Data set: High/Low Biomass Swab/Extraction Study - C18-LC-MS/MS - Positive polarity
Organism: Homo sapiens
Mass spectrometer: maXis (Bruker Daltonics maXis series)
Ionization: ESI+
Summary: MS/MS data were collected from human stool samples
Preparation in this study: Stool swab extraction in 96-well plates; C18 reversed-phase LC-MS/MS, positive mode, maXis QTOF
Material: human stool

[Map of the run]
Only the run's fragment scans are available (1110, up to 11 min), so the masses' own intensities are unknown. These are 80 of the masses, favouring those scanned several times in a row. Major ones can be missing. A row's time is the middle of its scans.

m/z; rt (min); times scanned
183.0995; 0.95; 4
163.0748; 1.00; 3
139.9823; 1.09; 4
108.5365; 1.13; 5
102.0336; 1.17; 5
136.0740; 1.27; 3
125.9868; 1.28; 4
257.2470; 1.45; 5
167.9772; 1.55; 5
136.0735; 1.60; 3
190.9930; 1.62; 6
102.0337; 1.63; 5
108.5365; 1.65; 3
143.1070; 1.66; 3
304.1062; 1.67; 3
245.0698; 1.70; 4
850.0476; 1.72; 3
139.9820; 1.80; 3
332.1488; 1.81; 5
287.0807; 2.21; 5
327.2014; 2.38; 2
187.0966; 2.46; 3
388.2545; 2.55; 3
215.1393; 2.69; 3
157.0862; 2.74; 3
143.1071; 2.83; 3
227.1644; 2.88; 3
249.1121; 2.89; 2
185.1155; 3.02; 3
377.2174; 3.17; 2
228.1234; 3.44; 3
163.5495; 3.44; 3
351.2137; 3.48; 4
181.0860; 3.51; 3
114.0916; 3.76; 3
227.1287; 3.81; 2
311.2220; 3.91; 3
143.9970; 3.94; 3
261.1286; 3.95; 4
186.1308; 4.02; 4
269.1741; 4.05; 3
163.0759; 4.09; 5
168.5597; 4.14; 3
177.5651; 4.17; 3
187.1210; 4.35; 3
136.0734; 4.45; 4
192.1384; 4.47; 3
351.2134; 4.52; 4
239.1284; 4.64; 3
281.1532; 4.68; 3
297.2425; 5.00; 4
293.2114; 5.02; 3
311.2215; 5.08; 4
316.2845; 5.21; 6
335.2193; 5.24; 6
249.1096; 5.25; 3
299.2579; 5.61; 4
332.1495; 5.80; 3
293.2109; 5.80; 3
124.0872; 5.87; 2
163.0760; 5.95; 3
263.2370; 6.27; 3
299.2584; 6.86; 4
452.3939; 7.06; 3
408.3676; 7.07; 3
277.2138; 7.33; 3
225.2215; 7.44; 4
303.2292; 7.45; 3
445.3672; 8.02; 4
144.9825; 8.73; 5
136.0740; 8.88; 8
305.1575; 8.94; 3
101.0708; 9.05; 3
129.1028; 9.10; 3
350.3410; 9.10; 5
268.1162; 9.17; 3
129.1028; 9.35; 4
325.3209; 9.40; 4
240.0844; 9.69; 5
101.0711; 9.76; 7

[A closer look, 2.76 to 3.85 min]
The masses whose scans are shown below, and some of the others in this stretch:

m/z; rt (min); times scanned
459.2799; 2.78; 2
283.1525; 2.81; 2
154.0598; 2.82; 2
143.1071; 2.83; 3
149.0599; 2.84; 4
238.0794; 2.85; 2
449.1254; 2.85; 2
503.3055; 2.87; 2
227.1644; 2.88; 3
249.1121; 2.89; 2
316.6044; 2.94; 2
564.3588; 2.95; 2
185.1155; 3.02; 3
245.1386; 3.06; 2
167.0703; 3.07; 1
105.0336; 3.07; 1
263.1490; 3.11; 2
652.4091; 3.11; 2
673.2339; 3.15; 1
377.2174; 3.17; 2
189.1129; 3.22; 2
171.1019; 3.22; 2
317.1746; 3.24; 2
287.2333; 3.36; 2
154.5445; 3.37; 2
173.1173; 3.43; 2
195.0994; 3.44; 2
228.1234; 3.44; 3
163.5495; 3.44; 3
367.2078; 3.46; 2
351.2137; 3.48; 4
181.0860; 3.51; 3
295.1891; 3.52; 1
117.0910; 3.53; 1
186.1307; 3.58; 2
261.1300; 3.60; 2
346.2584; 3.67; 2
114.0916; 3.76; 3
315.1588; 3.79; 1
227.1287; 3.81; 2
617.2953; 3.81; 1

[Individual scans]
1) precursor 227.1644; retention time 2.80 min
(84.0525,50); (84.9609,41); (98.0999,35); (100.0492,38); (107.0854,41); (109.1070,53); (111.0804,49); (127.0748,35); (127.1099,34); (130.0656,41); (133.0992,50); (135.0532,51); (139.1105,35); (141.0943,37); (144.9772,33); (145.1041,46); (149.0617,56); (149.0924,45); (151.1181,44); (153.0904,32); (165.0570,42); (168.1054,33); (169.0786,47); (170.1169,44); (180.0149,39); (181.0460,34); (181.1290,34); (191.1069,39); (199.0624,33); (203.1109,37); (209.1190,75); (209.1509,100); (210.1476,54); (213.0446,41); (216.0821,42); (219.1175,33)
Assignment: Tentative composition C13H23O3+. Much of the strong signal is not assigned to this ion.

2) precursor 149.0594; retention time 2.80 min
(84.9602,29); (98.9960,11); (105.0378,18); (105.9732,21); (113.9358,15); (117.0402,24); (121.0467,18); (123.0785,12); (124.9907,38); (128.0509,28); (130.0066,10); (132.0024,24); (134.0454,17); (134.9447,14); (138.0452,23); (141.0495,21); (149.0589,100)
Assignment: Tentative composition C9H9O2+. A better scan would help confirm this. Much of the strong signal is not assigned to this ion.

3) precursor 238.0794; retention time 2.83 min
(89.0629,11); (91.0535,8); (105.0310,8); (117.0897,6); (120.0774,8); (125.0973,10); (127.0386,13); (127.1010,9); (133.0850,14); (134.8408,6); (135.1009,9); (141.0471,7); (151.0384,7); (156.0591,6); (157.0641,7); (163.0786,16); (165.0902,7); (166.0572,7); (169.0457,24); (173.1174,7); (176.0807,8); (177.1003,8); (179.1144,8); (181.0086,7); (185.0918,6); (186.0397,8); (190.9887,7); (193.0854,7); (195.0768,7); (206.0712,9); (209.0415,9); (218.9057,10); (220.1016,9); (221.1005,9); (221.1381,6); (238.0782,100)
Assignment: Formula: undetermined. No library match.

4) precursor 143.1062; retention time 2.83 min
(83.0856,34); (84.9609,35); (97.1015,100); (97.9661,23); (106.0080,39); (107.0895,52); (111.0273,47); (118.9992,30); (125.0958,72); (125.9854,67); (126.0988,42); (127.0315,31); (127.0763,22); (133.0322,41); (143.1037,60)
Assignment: Losses from the precursor: H2O to 125.0958, CH2O2 to 97.1015, C2H4O2 to 83.0856. Low-mass fragments fit 97.1015 C7H13+, 83.0856 C6H11+. Formula: undetermined. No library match.

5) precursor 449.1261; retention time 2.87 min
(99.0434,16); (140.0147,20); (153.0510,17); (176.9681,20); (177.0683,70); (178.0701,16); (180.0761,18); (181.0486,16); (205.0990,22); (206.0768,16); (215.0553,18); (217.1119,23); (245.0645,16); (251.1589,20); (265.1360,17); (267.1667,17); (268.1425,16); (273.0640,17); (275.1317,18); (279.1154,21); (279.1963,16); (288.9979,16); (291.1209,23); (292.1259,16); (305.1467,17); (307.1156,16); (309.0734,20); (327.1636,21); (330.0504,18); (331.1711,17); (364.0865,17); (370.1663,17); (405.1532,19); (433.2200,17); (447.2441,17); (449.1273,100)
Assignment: Composition C15H32O9P3+; not identified further. A better scan would help confirm this.

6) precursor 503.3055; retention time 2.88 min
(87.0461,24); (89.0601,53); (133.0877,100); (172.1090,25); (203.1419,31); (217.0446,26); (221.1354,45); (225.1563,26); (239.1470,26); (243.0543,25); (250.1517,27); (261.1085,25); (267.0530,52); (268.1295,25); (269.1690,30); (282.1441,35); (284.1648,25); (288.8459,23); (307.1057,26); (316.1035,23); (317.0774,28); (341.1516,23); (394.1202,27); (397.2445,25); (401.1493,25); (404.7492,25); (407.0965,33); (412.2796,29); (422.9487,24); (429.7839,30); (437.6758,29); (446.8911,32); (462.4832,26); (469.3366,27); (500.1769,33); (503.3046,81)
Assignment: Composition C22H47O12+; not identified further. A better scan would help confirm this. Much of the strong signal is not assigned to this ion.

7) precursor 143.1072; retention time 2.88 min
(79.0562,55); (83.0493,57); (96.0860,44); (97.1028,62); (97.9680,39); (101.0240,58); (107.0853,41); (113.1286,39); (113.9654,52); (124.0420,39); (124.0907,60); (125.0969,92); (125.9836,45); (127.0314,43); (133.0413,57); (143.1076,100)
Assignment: Composition C8H15O2+; not identified further.

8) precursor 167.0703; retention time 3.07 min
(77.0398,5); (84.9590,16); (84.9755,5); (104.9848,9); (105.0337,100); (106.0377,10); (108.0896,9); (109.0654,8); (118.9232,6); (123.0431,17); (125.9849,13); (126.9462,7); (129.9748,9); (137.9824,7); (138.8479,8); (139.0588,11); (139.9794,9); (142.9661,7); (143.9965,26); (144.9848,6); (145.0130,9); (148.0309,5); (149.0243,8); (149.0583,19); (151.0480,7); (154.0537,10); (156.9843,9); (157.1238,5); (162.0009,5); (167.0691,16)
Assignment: Ion C9H11O3+, likely [M+H]+ of C9H10O3; structure open.
Possible structures for C9H10O3 [M+H]+ (probability):
2-Hydroxyethyl benzoate, O=C(OCCO)c1ccccc1 0.13
none of these 0.87
Peaks:
167.0691 = C9H11O3+ precursor
123.0431 = C7H7O2+ (C2H4O lost)
109.0654 = C7H9O+ (C2H2O2 lost)
105.0337 = C7H5O+ (C2H6O2 lost)
77.0398 = C6H5+ (C3H6O3 lost)

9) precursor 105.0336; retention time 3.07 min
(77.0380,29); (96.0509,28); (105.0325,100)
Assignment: Composition C7H5O+; not identified further. May be an in-source fragment.
Peaks:
105.0325 = C7H5O+ precursor
77.0380 = C6H5+ (CO lost)

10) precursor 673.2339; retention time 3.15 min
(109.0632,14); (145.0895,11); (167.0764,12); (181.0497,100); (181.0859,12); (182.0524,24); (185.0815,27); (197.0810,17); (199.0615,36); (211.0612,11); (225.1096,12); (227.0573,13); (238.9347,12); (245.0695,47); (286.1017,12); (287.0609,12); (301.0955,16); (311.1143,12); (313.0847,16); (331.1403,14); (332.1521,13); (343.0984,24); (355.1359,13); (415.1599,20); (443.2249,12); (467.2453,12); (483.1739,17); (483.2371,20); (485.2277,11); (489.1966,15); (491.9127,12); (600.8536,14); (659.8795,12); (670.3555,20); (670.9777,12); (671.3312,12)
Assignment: Tentative composition C30H41O17+.
Peaks:
489.1966 = C22H33O12+
483.2371 = C28H35O7+
483.1739 = C19H31O14+
415.1599 = C19H27O10+
343.0984 = C22H15O4+
331.1403 = C15H23O8+
313.0847 = C21H13O3+
311.1143 = C15H19O7+
287.0609 = C8H15O11+
227.0573 = C10H11O6+
211.0612 = C10H11O5+
199.0615 = C9H11O5+
197.0810 = C10H13O4+
185.0815 = C9H13O4+
181.0859 = C10H13O3+
181.0497 = C9H9O4+

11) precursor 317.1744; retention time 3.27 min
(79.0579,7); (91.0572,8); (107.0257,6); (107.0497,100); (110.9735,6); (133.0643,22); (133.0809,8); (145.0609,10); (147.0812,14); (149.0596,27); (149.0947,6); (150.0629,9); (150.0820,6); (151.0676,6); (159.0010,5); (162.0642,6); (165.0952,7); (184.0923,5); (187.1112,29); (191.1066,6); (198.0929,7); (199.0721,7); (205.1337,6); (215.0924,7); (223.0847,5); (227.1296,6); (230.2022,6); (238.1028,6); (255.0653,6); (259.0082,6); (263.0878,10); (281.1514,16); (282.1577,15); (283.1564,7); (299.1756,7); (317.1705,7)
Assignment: Ion C19H25O4+, likely [M+H]+ of C19H24O4; structure open.
Peaks:
281.1514 = C19H21O2+ (2 H2O lost)
227.1296 = C12H19O4+ (C7H6 lost)
191.1066 = C12H15O2+
187.1112 = C13H15O+
149.0947 = C10H13O+
149.0596 = C9H9O2+
147.0812 = C10H11O+
133.0643 = C9H9O+
107.0497 = C7H7O+

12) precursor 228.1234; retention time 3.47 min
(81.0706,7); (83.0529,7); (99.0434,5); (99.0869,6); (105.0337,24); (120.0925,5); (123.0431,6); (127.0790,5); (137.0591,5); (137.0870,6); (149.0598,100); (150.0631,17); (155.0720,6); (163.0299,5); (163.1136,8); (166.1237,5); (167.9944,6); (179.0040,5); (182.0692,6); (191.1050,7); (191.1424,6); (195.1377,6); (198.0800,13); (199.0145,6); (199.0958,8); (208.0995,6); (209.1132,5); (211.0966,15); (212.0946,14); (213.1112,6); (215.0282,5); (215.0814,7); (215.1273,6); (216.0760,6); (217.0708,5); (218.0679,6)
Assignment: Composition C11H18NO4+; not identified further.
Peaks:
211.0966 = C11H15O4+ (NH3 lost)
199.0958 = C10H15O4+ (CH3N lost)
166.1237 = C10H16NO+ (CH2O3 lost)
149.0598 = C9H9O2+
137.0591 = C8H9O2+ (C3H9NO2 lost)
123.0431 = C7H7O2+
105.0337 = C7H5O+
99.0434 = C5H7O2+
81.0706 = C6H9+

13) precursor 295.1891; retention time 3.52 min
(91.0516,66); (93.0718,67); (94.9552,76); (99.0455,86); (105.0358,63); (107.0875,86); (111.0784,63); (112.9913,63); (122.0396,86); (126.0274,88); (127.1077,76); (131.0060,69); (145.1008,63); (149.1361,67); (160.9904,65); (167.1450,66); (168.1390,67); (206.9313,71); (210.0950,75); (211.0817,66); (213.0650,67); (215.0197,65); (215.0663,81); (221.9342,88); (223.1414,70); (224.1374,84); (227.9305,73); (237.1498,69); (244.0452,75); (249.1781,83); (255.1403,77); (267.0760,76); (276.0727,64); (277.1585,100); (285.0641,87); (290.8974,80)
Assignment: Tentative composition C17H27O4+. A better scan would help confirm this. Much of the strong signal is not assigned to this ion.

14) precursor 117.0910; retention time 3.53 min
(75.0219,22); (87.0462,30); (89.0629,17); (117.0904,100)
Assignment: Composition C6H13O2+; not identified further. A better scan would help confirm this.

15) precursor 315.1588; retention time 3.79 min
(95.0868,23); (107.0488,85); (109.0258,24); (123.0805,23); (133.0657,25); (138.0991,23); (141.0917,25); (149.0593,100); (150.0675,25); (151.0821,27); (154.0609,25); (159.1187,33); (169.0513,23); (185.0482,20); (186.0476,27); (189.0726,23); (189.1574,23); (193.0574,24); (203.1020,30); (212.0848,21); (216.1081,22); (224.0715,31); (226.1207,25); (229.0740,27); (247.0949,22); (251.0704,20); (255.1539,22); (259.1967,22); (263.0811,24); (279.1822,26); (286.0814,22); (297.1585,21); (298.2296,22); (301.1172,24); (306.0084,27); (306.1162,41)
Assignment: Ion C19H23O4+, likely [M+H]+ of C19H22O4; structure open. Much of the strong signal is not assigned to this ion.

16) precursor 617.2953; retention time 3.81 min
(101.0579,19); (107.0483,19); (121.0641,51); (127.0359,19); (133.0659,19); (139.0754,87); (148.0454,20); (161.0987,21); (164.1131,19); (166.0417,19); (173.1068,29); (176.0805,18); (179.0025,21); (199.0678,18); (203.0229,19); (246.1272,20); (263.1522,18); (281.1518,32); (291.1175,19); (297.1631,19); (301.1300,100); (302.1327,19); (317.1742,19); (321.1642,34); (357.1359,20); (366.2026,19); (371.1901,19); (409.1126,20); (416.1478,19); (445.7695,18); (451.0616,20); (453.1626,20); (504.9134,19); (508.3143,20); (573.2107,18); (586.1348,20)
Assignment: Tentative composition C33H45O11+. A better scan would help confirm this.
Peaks:
409.1126 = C19H21O10+
371.1901 = C15H31O10+
357.1359 = C20H21O6+
321.1642 = C25H21+
317.1742 = C19H25O4+
301.1300 = C14H21O7+
297.1631 = C23H21+
291.1175 = C23H15+
281.1518 = C19H21O2+
139.0754 = C8H11O2+
133.0659 = C9H9O+
121.0641 = C8H9O+
107.0483 = C7H7O+

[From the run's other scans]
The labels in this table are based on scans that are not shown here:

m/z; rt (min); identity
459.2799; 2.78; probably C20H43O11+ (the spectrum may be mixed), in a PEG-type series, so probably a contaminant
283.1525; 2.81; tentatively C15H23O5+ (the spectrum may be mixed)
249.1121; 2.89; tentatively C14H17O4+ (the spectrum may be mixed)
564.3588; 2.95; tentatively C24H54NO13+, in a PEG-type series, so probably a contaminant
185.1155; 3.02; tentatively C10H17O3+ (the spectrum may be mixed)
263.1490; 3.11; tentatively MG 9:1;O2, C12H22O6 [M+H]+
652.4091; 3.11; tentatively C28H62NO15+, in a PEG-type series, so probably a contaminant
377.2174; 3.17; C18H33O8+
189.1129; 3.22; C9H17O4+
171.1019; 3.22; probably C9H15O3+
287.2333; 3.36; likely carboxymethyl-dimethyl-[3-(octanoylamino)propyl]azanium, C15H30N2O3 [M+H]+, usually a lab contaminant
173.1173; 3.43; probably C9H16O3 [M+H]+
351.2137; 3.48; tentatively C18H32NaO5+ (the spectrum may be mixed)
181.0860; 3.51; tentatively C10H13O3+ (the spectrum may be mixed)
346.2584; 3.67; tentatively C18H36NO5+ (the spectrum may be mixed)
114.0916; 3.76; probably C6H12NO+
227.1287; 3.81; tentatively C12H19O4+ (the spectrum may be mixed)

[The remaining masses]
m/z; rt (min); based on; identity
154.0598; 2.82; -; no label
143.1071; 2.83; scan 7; probably C8H15O2+
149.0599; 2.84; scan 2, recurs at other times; tentatively C9H9O2+ (the spectrum may be mixed) (perhaps background, or a peak's tail)
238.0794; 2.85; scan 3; no label
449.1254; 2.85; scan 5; probably C15H32O9P3+
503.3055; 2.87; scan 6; probably C22H47O12+ (the spectrum may be mixed), in a PEG-type series, so probably a contaminant
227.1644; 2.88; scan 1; tentatively C13H23O3+ (the spectrum may be mixed)
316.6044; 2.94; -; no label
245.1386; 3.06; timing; probably [M+H-H2O]+ of the molecule that gives 263.1490 (tentatively MG 9:1;O2)
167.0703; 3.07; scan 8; probably C9H10O3 [M+H]+
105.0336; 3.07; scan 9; probably C7H5O+
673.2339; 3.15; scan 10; tentatively C30H41O17+
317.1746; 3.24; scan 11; probably C19H24O4 [M+H]+
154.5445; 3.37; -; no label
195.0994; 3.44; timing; probably [M+Na]+ of the molecule that gives 173.1173 (C9H16O3)
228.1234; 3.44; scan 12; C11H18NO4+
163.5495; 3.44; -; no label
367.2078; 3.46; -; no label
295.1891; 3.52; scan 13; tentatively C17H27O4+ (the spectrum may be mixed)
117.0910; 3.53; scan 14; probably C6H13O2+
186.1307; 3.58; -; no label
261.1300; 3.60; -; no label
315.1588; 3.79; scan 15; probably C19H22O4 [M+H]+ (the spectrum may be mixed)
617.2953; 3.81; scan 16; tentatively C33H45O11+

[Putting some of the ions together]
- At 3.11 min, 2 masses probably come from one molecule, tentatively MG 9:1;O2 (C12H22O6): 263.1490 [M+H]+ and 245.1386 [M+H-H2O]+.
- At 3.43 min, 2 masses probably come from one molecule, C9H16O3: 173.1173 [M+H]+ and 195.0994 [M+Na]+.